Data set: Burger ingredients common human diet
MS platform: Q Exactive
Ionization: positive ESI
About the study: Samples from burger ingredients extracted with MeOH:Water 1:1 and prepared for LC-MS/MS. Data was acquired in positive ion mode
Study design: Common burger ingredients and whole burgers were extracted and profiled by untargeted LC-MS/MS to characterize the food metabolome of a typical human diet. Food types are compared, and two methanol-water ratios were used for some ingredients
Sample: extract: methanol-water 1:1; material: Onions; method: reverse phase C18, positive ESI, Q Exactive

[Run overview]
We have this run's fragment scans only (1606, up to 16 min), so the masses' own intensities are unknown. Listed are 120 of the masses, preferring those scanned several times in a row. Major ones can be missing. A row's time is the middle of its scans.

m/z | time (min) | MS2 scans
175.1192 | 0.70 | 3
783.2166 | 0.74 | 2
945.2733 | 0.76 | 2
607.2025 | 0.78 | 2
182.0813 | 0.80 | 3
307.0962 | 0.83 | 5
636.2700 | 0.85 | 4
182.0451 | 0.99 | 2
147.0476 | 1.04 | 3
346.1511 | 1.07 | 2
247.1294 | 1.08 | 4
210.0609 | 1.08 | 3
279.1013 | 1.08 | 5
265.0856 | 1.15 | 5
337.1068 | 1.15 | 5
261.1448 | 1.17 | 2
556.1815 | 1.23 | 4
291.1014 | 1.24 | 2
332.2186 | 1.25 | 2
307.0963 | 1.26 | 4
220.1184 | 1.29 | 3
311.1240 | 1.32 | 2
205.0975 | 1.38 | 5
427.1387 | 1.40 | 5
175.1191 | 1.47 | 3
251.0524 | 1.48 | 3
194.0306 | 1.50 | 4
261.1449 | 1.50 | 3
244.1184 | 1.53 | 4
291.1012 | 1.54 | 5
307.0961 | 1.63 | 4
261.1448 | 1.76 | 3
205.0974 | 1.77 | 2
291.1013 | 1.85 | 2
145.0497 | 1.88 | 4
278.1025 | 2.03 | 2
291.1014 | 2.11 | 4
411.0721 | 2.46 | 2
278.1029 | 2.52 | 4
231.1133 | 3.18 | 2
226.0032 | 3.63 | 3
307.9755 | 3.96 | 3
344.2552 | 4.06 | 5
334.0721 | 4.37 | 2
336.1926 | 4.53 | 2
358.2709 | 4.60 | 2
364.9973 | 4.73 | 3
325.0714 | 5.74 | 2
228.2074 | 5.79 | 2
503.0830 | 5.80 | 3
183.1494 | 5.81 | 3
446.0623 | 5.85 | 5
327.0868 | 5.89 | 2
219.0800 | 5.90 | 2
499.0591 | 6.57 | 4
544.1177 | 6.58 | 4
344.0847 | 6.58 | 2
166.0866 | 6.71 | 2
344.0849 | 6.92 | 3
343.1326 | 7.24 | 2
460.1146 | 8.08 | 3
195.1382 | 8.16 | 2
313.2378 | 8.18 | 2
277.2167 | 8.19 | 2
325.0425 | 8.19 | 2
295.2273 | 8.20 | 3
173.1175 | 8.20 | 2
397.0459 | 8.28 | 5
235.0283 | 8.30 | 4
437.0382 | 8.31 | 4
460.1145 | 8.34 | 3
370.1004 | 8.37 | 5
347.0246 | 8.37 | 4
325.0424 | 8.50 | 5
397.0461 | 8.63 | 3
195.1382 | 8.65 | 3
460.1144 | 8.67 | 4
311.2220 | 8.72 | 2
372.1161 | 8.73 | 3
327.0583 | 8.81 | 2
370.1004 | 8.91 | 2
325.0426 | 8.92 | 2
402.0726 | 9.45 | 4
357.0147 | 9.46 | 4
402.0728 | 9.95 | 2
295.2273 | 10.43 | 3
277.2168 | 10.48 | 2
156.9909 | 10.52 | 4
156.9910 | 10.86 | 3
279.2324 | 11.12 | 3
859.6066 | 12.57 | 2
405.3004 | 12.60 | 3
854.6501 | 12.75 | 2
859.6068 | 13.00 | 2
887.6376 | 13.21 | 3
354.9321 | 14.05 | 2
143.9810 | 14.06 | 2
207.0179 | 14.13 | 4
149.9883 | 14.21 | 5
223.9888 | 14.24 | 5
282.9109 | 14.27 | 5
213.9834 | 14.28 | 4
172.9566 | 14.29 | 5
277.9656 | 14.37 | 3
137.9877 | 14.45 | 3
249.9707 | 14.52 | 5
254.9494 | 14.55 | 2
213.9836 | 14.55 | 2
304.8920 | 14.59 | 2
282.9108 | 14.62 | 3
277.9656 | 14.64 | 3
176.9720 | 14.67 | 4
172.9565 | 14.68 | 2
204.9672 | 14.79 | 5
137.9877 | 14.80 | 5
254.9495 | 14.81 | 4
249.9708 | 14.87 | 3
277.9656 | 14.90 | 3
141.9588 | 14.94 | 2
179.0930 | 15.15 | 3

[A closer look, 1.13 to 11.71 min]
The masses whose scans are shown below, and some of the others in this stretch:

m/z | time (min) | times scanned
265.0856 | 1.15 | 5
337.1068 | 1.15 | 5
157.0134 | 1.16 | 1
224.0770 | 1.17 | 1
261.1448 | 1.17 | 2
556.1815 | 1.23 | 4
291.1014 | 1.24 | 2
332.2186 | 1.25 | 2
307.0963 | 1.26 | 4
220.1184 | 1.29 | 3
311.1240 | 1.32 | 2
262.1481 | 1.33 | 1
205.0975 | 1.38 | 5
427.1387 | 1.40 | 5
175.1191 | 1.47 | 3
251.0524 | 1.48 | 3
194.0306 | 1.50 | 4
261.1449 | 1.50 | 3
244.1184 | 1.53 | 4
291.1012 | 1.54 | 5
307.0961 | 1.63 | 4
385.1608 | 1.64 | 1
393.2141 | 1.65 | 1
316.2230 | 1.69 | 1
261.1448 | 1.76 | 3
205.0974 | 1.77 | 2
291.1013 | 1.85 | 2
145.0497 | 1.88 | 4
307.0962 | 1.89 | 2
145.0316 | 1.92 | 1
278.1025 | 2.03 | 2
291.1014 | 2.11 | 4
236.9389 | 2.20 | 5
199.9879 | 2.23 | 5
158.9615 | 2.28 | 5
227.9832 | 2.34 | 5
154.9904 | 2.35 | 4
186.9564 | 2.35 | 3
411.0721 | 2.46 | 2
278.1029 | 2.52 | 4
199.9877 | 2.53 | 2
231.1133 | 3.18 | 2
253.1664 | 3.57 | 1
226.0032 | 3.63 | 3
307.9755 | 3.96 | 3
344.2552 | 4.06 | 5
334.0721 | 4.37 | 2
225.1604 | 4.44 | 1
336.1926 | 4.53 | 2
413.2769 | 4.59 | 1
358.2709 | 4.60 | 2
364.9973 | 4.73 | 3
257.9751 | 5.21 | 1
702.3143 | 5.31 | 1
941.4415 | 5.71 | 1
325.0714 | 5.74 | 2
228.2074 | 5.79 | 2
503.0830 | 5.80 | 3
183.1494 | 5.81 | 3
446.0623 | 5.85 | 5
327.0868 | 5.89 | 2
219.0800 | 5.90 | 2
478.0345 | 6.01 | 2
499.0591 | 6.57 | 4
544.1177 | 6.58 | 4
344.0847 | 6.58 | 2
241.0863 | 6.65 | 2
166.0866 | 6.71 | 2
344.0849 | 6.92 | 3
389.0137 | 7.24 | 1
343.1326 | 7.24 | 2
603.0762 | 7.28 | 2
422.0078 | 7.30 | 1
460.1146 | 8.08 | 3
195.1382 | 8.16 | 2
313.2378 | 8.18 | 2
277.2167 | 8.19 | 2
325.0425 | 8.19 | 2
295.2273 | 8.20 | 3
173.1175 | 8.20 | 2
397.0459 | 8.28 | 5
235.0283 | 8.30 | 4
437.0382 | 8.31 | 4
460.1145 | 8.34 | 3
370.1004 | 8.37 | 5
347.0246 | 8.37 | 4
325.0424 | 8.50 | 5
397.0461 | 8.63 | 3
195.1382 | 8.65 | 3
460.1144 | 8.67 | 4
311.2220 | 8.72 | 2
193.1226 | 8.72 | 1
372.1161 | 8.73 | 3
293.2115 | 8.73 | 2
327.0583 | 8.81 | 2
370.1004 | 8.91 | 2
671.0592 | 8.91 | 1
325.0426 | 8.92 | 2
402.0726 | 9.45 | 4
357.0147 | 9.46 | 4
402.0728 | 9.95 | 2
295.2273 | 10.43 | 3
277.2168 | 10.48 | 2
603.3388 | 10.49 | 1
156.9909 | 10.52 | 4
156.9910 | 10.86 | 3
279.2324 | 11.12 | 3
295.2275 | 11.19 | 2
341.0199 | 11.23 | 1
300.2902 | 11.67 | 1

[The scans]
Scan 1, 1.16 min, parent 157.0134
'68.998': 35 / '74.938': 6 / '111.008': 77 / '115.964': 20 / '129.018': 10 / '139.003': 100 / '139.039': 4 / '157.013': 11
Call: Ion formula C6H5O5+; adduct and structure open. Possibly formed in the source. Estimated probability 0.99.
Peak formulas, by exact mass:
- 68.998 C3HO2+ (loss of C3H4O3)
- 111.008 C5H3O3+ (loss of CH2O2)
- 129.018 C5H5O4+ (loss of CO)
- 157.013 C6H5O5+ (precursor)

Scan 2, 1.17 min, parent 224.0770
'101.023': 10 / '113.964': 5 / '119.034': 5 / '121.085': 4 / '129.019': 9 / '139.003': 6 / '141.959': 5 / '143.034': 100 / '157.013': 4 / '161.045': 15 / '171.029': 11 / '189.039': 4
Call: Likely formula C7H10O7 ([M+NH4]+, ion C7H14NO7+). Estimated probability 0.99.
Peak formulas, by exact mass:
- 101.023 C4H5O3+
- 119.034 C4H7O4+
- 129.019 C5H5O4+
- 143.034 C6H7O4+
- 161.045 C6H9O5+ (loss of CH5NO2)
- 171.029 C7H7O5+ (loss of 2 H2O + NH3)
Candidates for C7H10O7 [M+NH4]+, with the chance of each:
- 3-Hydroxy-3-(methoxycarbonyl)pentanedioic acid, COC(=O)C(O)(CC(=O)O)CC(=O)O: 12%
- 2-hydroxy-2-(2-methoxy-2-oxoethyl)butanedioic acid, COC(=O)CC(O)(CC(=O)O)C(=O)O: 8%
- other: 80%

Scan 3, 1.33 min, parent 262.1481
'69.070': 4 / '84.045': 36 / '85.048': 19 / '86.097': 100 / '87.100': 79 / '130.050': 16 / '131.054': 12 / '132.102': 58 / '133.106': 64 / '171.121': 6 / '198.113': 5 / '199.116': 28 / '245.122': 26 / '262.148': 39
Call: Best ion formula, uncertain: C12H24NO3S+. The call may need more than this one scan. Estimated probability 0.54.
Peak formulas, by exact mass:
- 84.045 C4H6NO+
- 86.097 C5H12N+
- 130.050 C5H8NO3+
- 132.102 C6H14NO2+
- 133.106 C7H17S+
- 171.121 C10H19S+ (loss of C2H5NO3)
- 198.113 C10H16NO3+
- 199.116 C11H19OS+ (loss of CH5NO2)
- 245.122 C12H21O3S+ (loss of NH3)
- 262.148 C12H24NO3S+ (precursor)

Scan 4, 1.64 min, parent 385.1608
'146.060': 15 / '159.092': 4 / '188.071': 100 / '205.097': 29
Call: Best ion formula, uncertain: C17H25N2O8+. This ion alone may not settle the call. Estimated probability 0.65.
Peak formulas, by exact mass:
- 146.060 C9H8NO+
- 188.071 C11H10NO2+
- 205.097 C11H13N2O2+

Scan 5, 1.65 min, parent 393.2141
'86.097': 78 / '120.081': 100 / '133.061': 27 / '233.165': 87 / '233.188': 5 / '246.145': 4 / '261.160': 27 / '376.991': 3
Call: [M+H]+ of C19H28N4O5; a weak lead is Leu-Phe-Asn, CC(C)CC(N)C(=O)NC(Cc1ccccc1)C(=O)NC(CC(N)=O)C(=O)O or something close to it. Estimated probability 0.52.
Peak formulas, by exact mass:
- 86.097 C5H12N+
- 120.081 C8H10N+
- 133.061 C4H9N2O3+
- 233.165 C14H21N2O+
- 261.160 C15H21N2O2+
Candidates for C19H28N4O5 [M+H]+, with the chance of each:
- Leu-Phe-Asn, CC(C)CC(N)C(=O)NC(Cc1ccccc1)C(=O)NC(CC(N)=O)C(=O)O: 8%
- Ile-Phe-Asn, CCC(C)C(N)C(=O)NC(Cc1ccccc1)C(=O)NC(CC(N)=O)C(=O)O: 4%
- other: 88%

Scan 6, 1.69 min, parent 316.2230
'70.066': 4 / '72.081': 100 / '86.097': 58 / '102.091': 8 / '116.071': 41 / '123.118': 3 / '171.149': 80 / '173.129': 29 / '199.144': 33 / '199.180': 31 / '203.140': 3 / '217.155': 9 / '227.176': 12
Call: [M+H]+ of C15H29N3O4; a weak lead is CC(C)C(N)C(=O)NC(C(=O)NC(C(=O)O)C(C)C)C(C)C or something close to it. Estimated probability 0.69.
Peak formulas, by exact mass:
- 70.066 C4H8N+
- 72.081 C4H10N+
- 86.097 C5H12N+
- 102.091 C5H12NO+
- 116.071 C5H10NO2+
- 171.149 C9H19N2O+
- 173.129 C8H17N2O2+
- 199.144 C10H19N2O2+
- 199.180 C11H23N2O+
- 217.155 C10H21N2O3+ (loss of C5H9NO)
- 227.176 C12H23N2O2+ (loss of C3H7NO2)

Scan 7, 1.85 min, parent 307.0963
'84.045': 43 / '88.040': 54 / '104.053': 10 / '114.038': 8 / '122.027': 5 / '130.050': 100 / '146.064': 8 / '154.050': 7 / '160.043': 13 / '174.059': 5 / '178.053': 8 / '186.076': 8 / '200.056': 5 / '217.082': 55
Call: [M+H]+ of C11H18N2O6S; best candidate, uncertain: Glutamyl-S-(C3H5)-Cysteine sulfoxide, CC=C[S+]([O-])CC(NC(=O)CCC(N)C(=O)O)C(=O)O. Estimated probability 0.58. Class: Carboxylic acids and derivatives.
Peak formulas, by exact mass:
- 84.045 C4H6NO+
- 88.040 C3H6NO2+
- 104.053 C4H10NS+
- 114.038 C5H8NS+
- 122.027 C3H8NO2S+
- 130.050 C5H8NO3+
- 146.064 C6H12NOS+
- 154.050 C7H8NO3+
- 160.043 C6H10NO2S+
- 174.059 C7H12NO2S+
- 178.053 C6H12NO3S+
- 186.076 C8H12NO4+
- 200.056 C8H10NO5+
- 217.082 C8H13N2O5+ (loss of C3H6OS)
Candidates for C11H18N2O6S [M+H]+, with the chance of each:
- Glutamyl-S-(C3H5)-Cysteine sulfoxide, CC=C[S+]([O-])CC(NC(=O)CCC(N)C(=O)O)C(=O)O: 58%
- other: 42%

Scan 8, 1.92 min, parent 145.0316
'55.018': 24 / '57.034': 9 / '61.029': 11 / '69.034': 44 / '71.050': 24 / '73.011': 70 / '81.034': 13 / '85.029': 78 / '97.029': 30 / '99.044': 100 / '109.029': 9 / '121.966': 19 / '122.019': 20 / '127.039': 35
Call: Likely formula C6H8O2S ([M+H]+, ion C6H9O2S+). Estimated probability 0.75.
Peak formulas, by exact mass:
- 55.018 C3H3O+ (loss of C3H6OS)
- 57.034 C3H5O+ (loss of C3H4OS)
- 61.029 C2H5O2+ (loss of C4H4S)
- 69.034 C4H5O+ (loss of C2H4OS)
- 71.050 C4H7O+ (loss of C2H2OS)
- 73.011 C3H5S+ (loss of C3H4O2)
- 81.034 C5H5O+ (loss of CH4OS)
- 85.029 C4H5O2+ (loss of C2H4S)
- 97.029 C5H5O2+ (loss of CH4S)
- 99.044 C5H7O2+ (loss of CH2S)
- 109.029 C6H5O2+

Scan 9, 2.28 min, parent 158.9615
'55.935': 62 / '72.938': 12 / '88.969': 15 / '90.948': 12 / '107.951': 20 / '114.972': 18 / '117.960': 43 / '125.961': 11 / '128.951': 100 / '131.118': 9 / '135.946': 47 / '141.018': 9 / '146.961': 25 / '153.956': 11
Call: Reads as salt cluster ion. Estimated probability 0.80.

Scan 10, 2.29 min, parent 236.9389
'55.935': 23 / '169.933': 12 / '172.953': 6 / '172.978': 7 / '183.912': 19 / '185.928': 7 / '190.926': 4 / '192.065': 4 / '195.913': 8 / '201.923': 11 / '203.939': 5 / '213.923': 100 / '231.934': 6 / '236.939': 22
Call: Reads as inorganic or metal-containing ion. Estimated probability 0.80.

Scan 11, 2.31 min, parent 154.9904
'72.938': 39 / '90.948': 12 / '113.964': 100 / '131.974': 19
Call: Reads as inorganic or metal-containing ion. Estimated probability 0.80.

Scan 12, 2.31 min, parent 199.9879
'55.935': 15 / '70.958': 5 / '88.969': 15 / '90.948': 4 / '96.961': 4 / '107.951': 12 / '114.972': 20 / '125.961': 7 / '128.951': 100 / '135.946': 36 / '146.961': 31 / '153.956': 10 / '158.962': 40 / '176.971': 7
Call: Reads as inorganic or metal-containing ion. Estimated probability 0.80.

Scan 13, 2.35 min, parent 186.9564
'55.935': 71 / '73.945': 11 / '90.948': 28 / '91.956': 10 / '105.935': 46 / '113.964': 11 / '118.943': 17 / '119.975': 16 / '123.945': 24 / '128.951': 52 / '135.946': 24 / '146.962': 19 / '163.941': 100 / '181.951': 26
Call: Reads as inorganic or metal-containing ion. Estimated probability 0.80.

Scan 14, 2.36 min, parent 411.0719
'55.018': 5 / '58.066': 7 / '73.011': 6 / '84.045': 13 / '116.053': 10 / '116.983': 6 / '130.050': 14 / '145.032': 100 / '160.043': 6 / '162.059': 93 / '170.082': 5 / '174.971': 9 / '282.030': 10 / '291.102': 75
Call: Mass differences fit C5H7NO3 to 282.030. Low-mass fragments fit 130.050 C5H8NO3+, 84.045 C4H6NO+, 58.066 C3H8N+, 55.018 C3H3O+.

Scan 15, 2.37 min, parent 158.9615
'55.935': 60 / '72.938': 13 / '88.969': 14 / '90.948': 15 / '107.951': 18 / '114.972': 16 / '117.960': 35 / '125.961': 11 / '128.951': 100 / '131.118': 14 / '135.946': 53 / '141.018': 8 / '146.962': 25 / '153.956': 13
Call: Reads as salt cluster ion. Estimated probability 0.80.

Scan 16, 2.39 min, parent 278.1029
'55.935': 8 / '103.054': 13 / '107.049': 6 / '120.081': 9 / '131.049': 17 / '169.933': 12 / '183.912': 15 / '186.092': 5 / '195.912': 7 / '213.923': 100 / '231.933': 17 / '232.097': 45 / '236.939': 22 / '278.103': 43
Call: Likely formula C14H15NO5 ([M+H]+, ion C14H16NO5+). Much of the strong signal is not assigned to this ion.

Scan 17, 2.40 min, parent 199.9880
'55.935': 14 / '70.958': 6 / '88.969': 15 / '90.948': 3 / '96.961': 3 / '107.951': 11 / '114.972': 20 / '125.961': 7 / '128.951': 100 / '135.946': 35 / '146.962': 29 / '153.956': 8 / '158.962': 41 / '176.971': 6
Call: Reads as inorganic or metal-containing ion. Estimated probability 0.80.

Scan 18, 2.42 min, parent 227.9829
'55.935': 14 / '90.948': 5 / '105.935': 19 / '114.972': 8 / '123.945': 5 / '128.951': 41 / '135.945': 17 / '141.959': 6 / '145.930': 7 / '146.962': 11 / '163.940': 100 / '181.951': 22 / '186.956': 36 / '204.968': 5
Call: Reads as inorganic or metal-containing ion. Estimated probability 0.80.

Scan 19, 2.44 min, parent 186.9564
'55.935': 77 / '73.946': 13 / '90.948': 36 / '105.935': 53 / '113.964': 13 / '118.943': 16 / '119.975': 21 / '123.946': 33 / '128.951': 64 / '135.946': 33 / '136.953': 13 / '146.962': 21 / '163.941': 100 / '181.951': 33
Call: Reads as inorganic or metal-containing ion. Estimated probability 0.80.

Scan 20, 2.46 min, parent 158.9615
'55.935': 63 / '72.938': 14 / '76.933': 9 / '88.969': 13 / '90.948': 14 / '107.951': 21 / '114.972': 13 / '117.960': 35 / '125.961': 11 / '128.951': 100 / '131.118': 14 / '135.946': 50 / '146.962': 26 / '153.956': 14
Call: Reads as salt cluster ion. Estimated probability 0.80.

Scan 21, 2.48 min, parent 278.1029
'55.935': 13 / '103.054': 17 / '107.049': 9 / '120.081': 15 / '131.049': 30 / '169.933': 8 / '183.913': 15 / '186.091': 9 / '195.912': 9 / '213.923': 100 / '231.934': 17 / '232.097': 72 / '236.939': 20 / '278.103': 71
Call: Likely formula C14H15NO5 ([M+H]+, ion C14H16NO5+).

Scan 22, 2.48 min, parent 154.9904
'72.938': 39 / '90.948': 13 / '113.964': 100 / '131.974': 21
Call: Reads as inorganic or metal-containing ion. Estimated probability 0.80.

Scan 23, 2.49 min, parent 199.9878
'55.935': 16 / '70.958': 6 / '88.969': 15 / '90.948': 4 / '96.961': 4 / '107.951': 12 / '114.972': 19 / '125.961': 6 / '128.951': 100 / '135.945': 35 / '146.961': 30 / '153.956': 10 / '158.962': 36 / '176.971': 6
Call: Reads as inorganic or metal-containing ion. Estimated probability 0.80.

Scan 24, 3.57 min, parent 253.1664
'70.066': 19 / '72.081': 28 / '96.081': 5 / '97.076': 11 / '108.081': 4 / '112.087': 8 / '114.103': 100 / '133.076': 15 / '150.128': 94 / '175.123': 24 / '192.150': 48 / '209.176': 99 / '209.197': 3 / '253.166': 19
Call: Best ion formula, uncertain: C12H21N4O2+. Estimated probability 0.67.
Peak formulas, by exact mass:
- 70.066 C4H8N+
- 72.081 C4H10N+
- 96.081 C6H10N+
- 97.076 C5H9N2+
- 108.081 C7H10N+
- 112.087 C5H10N3+
- 114.103 C5H12N3+
- 133.076 C8H9N2+
- 150.128 C10H16N+
- 175.123 C11H15N2+ (loss of CH6N2O2)
- 192.150 C11H18N3+ (loss of CH3NO2)
- 209.176 C11H21N4+ (loss of CO2)
- 253.166 C12H21N4O2+ (precursor)

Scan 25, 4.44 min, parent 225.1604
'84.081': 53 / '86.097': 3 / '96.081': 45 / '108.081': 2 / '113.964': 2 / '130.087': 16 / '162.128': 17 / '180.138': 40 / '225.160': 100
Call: [M+H]+ of C12H20N2O2; best candidate, uncertain: 2-amino-6-(2,5-dimethylpyrrol-1-yl)hexanoic acid, Cc1ccc(C)n1CCCCC(N)C(=O)O. Estimated probability 0.70.
Peak formulas, by exact mass:
- 84.081 C5H10N+
- 86.097 C5H12N+
- 96.081 C6H10N+
- 108.081 C7H10N+
- 130.087 C6H12NO2+ (loss of C6H9N)
- 162.128 C11H16N+ (loss of CH5NO2)
- 180.138 C11H18NO+ (loss of CH3NO)
- 225.160 C12H21N2O2+ (precursor)
Candidates for C12H20N2O2 [M+H]+, with the chance of each:
- 2-amino-6-(2,5-dimethylpyrrol-1-yl)hexanoic acid, Cc1ccc(C)n1CCCCC(N)C(=O)O: 70%
- other: 30%

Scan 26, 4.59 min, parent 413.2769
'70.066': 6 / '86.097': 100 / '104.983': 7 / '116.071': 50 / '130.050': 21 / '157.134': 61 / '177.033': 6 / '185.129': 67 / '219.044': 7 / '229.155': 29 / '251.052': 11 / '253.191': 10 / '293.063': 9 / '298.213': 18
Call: [M+H]+ of C20H36N4O5; a weak lead is CCC(C)C(N)C(=O)NC(CC(C)C)C(=O)NC(C)C(=O)N1CCCC1C(=O)O or something close to it. Estimated probability 0.52.
Peak formulas, by exact mass:
- 70.066 C4H8N+
- 86.097 C5H12N+
- 104.983 C2HO5+
- 116.071 C5H10NO2+
- 130.050 C5H8NO3+
- 157.134 C8H17N2O+
- 185.129 C9H17N2O2+
- 229.155 C11H21N2O3+
- 253.191 C14H25N2O2+
- 298.213 C15H28N3O3+

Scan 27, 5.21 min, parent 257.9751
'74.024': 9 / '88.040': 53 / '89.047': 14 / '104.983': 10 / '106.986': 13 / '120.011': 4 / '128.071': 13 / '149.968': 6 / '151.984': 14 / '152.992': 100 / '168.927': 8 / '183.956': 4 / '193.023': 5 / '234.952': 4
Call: Unassigned.

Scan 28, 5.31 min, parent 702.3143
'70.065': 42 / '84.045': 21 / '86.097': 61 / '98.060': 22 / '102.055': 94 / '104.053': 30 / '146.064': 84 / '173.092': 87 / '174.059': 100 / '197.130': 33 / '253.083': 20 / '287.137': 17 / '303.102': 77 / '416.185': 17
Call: Best ion formula, uncertain: C29H48N7O11S+. Estimated probability 0.65.
Peak formulas, by exact mass:
- 70.065 C4H8N+
- 84.045 C4H6NO+
- 86.097 C5H12N+
- 98.060 C5H8NO+
- 102.055 C4H8NO2+
- 104.053 C4H10NS+
- 146.064 C6H12NOS+
- 173.092 C7H13N2O3+
- 174.059 C7H12NO2S+
- 197.130 C10H17N2O2+
Candidates for C29H47N7O11S [M+H]+, with the chance of each:
- CSCCC(NC(C)=O)C(=O)NC(CCC(=O)O)C(=O)NC(CC(C)C)C(=O)NC(CC(N)=O)C(=O)N1CCCC1C(=O)NCC(=O)O (in silico): 8%
- CCC(C)C(NC(=O)C(CCC(=O)O)NC(=O)C(CCSC)NC(C)=O)C(=O)NC(CC(N)=O)C(=O)N1CCCC1C(=O)NCC(=O)O (in silico): 3%
- other: 89%

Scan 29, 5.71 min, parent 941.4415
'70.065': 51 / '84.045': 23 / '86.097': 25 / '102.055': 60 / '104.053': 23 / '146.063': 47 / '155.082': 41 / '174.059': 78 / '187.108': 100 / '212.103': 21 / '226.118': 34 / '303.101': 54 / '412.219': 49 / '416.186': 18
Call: Best ion formula, uncertain: C40H65N10O14S+. Estimated probability 0.54.
Peak formulas, by exact mass:
- 70.065 C4H8N+
- 84.045 C4H6NO+
- 86.097 C5H12N+
- 102.055 C4H8NO2+
- 104.053 C4H10NS+
- 146.063 C6H12NOS+
- 155.082 C7H11N2O2+
- 174.059 C7H12NO2S+
- 187.108 C8H15N2O3+
- 226.118 C10H16N3O3+

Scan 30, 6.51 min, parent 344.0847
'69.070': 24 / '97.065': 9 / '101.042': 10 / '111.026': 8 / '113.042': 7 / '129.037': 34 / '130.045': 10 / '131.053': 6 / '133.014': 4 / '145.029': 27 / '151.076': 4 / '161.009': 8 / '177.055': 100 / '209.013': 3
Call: Low-mass fragments fit 97.065 C6H9O+, 69.070 C5H9+.

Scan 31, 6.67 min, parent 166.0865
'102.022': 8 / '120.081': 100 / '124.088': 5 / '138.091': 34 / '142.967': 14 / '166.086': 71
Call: [M+H]+ of C9H11NO2, probably Phenylalanine, NC(Cc1ccccc1)C(=O)O. Estimated probability 0.86. Class: Carboxylic acids and derivatives.
Peak formulas, by exact mass:
- 120.081 C8H10N+ phenylalanine immonium
- 138.091 C8H12NO+ (loss of CO)
- 166.086 C9H12NO2+ (precursor)
Candidates for C9H11NO2 [M+H]+, with the chance of each:
- Phenylalanine, NC(Cc1ccccc1)C(=O)O: 86%
- other: 14%

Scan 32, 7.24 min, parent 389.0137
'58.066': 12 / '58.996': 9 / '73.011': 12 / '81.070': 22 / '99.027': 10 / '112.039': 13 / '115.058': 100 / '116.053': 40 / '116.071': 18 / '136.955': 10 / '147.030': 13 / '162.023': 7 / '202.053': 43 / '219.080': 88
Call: Low-mass fragments fit 116.071 C5H10NO2+, 112.039 C5H6NO2+, 81.070 C6H9+, 58.066 C3H8N+.

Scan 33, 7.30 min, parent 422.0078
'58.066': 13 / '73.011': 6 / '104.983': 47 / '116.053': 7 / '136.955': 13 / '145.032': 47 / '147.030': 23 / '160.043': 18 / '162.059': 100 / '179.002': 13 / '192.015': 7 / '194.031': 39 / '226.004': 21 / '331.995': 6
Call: Low-mass fragments fit 58.066 C3H8N+.

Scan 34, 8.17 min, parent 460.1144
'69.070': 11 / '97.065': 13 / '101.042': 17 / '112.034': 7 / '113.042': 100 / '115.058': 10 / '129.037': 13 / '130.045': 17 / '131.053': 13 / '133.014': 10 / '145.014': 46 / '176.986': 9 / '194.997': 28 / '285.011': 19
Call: Low-mass fragments fit 97.065 C6H9O+, 69.070 C5H9+.

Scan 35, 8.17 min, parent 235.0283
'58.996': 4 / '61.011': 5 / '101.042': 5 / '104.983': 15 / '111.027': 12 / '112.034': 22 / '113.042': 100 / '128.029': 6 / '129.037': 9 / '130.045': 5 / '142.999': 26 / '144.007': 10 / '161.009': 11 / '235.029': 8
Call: Ion formula C9H15OS3+; adduct and structure open. Estimated probability 0.94.
Peak formulas, by exact mass:
- 61.011 C2H5S+
- 101.042 C5H9S+
- 104.983 C3H5S2+
- 111.027 C6H7S+
- 113.042 C6H9S+
- 129.037 C6H9OS+
- 142.999 C6H7S2+ (loss of C3H8OS)
- 161.009 C6H9OS2+ (loss of C3H6S)
- 235.029 C9H15OS3+ (precursor)

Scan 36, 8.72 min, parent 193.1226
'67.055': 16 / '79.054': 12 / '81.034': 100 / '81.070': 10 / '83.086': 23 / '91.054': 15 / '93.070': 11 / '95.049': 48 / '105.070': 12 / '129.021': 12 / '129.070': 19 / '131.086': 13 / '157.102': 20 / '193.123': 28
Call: Ion formula C12H17O2+; adduct and structure open. Estimated probability 1.00.
Peak formulas, by exact mass:
- 67.055 C5H7+
- 79.054 C6H7+
- 81.034 C5H5O+
- 81.070 C6H9+
- 83.086 C6H11+
- 91.054 C7H7+
- 93.070 C7H9+
- 95.049 C6H7O+ (loss of C6H10O)
- 105.070 C8H9+ (loss of C4H8O2)
- 129.070 C10H9+
- 131.086 C10H11+ (loss of C2H6O2)
- 157.102 C12H13+ (loss of 2 H2O)
- 193.123 C12H17O2+ (precursor)

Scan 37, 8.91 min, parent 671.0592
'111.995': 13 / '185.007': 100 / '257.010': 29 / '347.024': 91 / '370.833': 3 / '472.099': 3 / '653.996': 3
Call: C22H14F3N8O14+ fits the precursor's mass; [M+H]+ of C22H13F3N8O14. Structure not assigned.

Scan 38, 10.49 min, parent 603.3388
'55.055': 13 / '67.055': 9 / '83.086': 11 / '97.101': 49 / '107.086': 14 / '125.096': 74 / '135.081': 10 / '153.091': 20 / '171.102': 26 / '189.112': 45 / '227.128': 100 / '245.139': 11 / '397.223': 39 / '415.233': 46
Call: Best ion formula, uncertain: C30H51O12+.
Peak formulas, by exact mass:
- 55.055 C4H7+
- 67.055 C5H7+
- 83.086 C6H11+
- 97.101 C7H13+
- 107.086 C8H11+
- 125.096 C8H13O+
- 135.081 C9H11O+
- 153.091 C9H13O2+
- 171.102 C9H15O3+
- 189.112 C9H17O4+
- 227.128 C12H19O4+
- 245.139 C12H21O5+
- 397.223 C21H33O7+
- 415.233 C21H35O8+

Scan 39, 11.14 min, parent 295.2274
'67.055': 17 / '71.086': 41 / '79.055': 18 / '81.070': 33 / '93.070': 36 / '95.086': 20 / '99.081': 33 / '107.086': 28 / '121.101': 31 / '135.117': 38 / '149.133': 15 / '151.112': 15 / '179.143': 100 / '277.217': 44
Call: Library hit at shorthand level: FA 18:3;O | C18H30O3 | [M+H]+.
Peak formulas, by exact mass:
- 67.055 C5H7+
- 71.086 C5H11+
- 79.055 C6H7+
- 81.070 C6H9+
- 93.070 C7H9+
- 95.086 C7H11+
- 99.081 C6H11O+
- 107.086 C8H11+
- 121.101 C9H13+
- 135.117 C10H15+
- 149.133 C11H17+
- 151.112 C10H15O+
- 179.143 C12H19O+
- 277.217 C18H29O2+ (loss of H2O)

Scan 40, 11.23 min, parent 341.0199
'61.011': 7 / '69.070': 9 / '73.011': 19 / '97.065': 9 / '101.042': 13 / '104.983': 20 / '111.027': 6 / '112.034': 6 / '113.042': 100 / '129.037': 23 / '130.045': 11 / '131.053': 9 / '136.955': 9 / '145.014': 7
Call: Low-mass fragments fit 97.065 C6H9O+, 69.070 C5H9+.

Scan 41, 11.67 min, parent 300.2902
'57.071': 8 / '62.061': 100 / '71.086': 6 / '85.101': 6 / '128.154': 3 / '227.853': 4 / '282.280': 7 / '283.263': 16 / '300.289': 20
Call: Neutral formula C18H37NO2 ([M+H]+); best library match Palmitoylethanolamide, SMILES CCCCCCCCCCCCCCCC(=O)NCCO. Lipid shorthand: NAE 16:0. The spectrum does not place double bonds or branches.
Peak formulas, by exact mass:
- 57.071 C4H9+
- 62.061 C2H8NO+
- 71.086 C5H11+
- 85.101 C6H13+
- 282.280 C18H36NO+ (loss of H2O)
- 283.263 C18H35O2+ (loss of NH3)
- 300.289 C18H38NO2+ (precursor)

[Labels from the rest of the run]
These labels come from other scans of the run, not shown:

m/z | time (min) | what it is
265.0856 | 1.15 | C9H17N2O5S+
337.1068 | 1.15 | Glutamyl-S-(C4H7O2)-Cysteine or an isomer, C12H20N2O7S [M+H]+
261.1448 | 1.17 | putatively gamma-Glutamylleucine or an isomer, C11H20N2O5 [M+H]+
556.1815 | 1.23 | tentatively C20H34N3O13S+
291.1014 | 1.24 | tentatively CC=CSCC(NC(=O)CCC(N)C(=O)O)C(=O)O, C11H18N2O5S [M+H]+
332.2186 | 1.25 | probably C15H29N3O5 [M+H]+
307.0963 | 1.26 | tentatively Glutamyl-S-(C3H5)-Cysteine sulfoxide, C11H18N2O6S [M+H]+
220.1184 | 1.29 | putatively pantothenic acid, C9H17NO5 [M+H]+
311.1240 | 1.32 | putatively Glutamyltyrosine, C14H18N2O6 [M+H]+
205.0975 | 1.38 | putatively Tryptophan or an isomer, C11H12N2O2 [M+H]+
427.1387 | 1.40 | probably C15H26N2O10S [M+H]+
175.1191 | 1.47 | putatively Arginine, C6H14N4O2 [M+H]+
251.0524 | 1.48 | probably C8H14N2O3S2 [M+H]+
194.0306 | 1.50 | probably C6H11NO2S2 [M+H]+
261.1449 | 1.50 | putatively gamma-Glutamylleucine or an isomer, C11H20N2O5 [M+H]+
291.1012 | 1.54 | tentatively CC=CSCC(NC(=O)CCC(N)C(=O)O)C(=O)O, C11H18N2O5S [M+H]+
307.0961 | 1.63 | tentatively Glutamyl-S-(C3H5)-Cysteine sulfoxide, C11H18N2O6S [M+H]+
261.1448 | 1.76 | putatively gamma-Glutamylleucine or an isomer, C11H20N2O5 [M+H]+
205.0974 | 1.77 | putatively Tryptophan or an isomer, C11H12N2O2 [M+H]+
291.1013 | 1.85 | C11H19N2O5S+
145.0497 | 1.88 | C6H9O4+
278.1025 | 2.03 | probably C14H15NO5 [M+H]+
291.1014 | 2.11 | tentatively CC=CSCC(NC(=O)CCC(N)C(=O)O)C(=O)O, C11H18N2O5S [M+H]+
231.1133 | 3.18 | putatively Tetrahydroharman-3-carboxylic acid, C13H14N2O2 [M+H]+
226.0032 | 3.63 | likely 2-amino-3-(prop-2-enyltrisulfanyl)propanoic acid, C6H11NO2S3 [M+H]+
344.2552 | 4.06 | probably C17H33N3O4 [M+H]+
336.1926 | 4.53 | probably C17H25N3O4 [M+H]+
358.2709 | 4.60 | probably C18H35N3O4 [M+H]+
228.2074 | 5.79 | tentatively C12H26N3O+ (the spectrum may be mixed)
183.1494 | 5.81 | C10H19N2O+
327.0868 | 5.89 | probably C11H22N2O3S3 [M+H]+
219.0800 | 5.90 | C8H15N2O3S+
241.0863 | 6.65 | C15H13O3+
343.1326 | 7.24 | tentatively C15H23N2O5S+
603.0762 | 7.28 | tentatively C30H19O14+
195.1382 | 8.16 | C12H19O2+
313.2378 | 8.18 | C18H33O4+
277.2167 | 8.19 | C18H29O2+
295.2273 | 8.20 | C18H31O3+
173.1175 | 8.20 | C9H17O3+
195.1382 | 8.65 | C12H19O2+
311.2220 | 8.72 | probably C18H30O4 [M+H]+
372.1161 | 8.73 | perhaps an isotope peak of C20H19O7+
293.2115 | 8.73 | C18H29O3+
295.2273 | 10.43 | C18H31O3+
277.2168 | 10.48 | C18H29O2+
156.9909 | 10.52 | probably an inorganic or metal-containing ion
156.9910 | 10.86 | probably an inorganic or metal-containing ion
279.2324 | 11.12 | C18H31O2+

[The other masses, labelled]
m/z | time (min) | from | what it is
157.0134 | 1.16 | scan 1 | C6H5O5+
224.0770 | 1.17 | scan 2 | probably C7H10O7 [M+NH4]+
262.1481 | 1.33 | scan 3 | tentatively C12H24NO3S+
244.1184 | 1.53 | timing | probably [M+H-NH3]+ of the molecule that gives 261.1449 (putatively gamma-Glutamylleucine or an isomer)
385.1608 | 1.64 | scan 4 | tentatively C17H25N2O8+
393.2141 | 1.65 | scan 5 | tentatively Leu-Phe-Asn or an isomer, C19H28N4O5 [M+H]+
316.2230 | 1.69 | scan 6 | tentatively CC(C)C(N)C(=O)NC(C(=O)NC(C(=O)O)C(C)C)C(C)C or an isomer, C15H29N3O4 [M+H]+
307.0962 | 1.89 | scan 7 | tentatively Glutamyl-S-(C3H5)-Cysteine sulfoxide, C11H18N2O6S [M+H]+
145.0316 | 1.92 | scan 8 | probably C6H8O2S [M+H]+
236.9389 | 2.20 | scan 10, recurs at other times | probably an inorganic or metal-containing ion (perhaps background, or a peak's tail)
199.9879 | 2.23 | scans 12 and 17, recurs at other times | probably an inorganic or metal-containing ion (perhaps background, or a peak's tail)
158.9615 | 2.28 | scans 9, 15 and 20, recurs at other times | probably a salt cluster ion (perhaps background, or a peak's tail)
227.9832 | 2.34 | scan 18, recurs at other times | probably an inorganic or metal-containing ion (perhaps background, or a peak's tail)
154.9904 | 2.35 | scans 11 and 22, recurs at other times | probably an inorganic or metal-containing ion (perhaps background, or a peak's tail)
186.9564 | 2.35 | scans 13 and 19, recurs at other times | probably an inorganic or metal-containing ion (perhaps background, or a peak's tail)
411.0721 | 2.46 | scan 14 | not assigned
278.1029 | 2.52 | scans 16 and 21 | probably C14H15NO5 [M+H]+ (the spectrum may be mixed)
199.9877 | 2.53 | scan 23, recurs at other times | probably an inorganic or metal-containing ion (perhaps background, or a peak's tail)
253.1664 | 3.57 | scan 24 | tentatively C12H21N4O2+
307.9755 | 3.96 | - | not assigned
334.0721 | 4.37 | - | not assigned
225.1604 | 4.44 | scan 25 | tentatively 2-amino-6-(2,5-dimethylpyrrol-1-yl)hexanoic acid, C12H20N2O2 [M+H]+
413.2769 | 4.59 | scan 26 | tentatively CCC(C)C(N)C(=O)NC(CC(C)C)C(=O)NC(C)C(=O)N1CCCC1C(=O)O or an isomer, C20H36N4O5 [M+H]+
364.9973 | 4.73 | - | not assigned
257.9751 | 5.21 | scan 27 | not assigned
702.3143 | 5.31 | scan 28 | tentatively C29H48N7O11S+
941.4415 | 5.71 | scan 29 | tentatively C40H65N10O14S+
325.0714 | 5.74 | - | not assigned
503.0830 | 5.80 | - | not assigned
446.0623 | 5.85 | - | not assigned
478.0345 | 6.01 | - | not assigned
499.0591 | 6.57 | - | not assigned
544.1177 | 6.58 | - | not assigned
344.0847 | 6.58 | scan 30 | not assigned
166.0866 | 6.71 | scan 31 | likely Phenylalanine, C9H11NO2 [M+H]+
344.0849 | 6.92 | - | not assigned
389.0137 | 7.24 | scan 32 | not assigned
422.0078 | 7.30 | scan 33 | not assigned
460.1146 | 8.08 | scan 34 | not assigned
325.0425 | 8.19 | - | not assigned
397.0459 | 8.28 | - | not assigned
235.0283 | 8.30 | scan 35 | C9H15OS3+
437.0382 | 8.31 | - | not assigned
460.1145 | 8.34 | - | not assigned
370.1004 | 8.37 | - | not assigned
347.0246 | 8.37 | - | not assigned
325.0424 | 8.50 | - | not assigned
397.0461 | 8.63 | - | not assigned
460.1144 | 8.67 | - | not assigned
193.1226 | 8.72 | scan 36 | C12H17O2+
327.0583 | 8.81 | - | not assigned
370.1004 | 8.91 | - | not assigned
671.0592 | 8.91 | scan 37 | probably C22H13F3N8O14 [M+H]+
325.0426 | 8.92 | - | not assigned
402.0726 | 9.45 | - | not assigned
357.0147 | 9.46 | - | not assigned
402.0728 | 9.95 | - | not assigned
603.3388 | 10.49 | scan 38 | tentatively C30H51O12+
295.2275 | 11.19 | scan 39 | putatively FA 18:3;O, C18H30O3 [M+H]+
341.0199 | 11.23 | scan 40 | not assigned
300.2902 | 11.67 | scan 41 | putatively Palmitoylethanolamide or an isomer, C18H37NO2 [M+H]+

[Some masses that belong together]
- At 1.50 min, 2 masses probably come from one molecule, putatively gamma-Glutamylleucine or an isomer (C11H20N2O5): 261.1449 [M+H]+ and 244.1184 [M+H-NH3]+.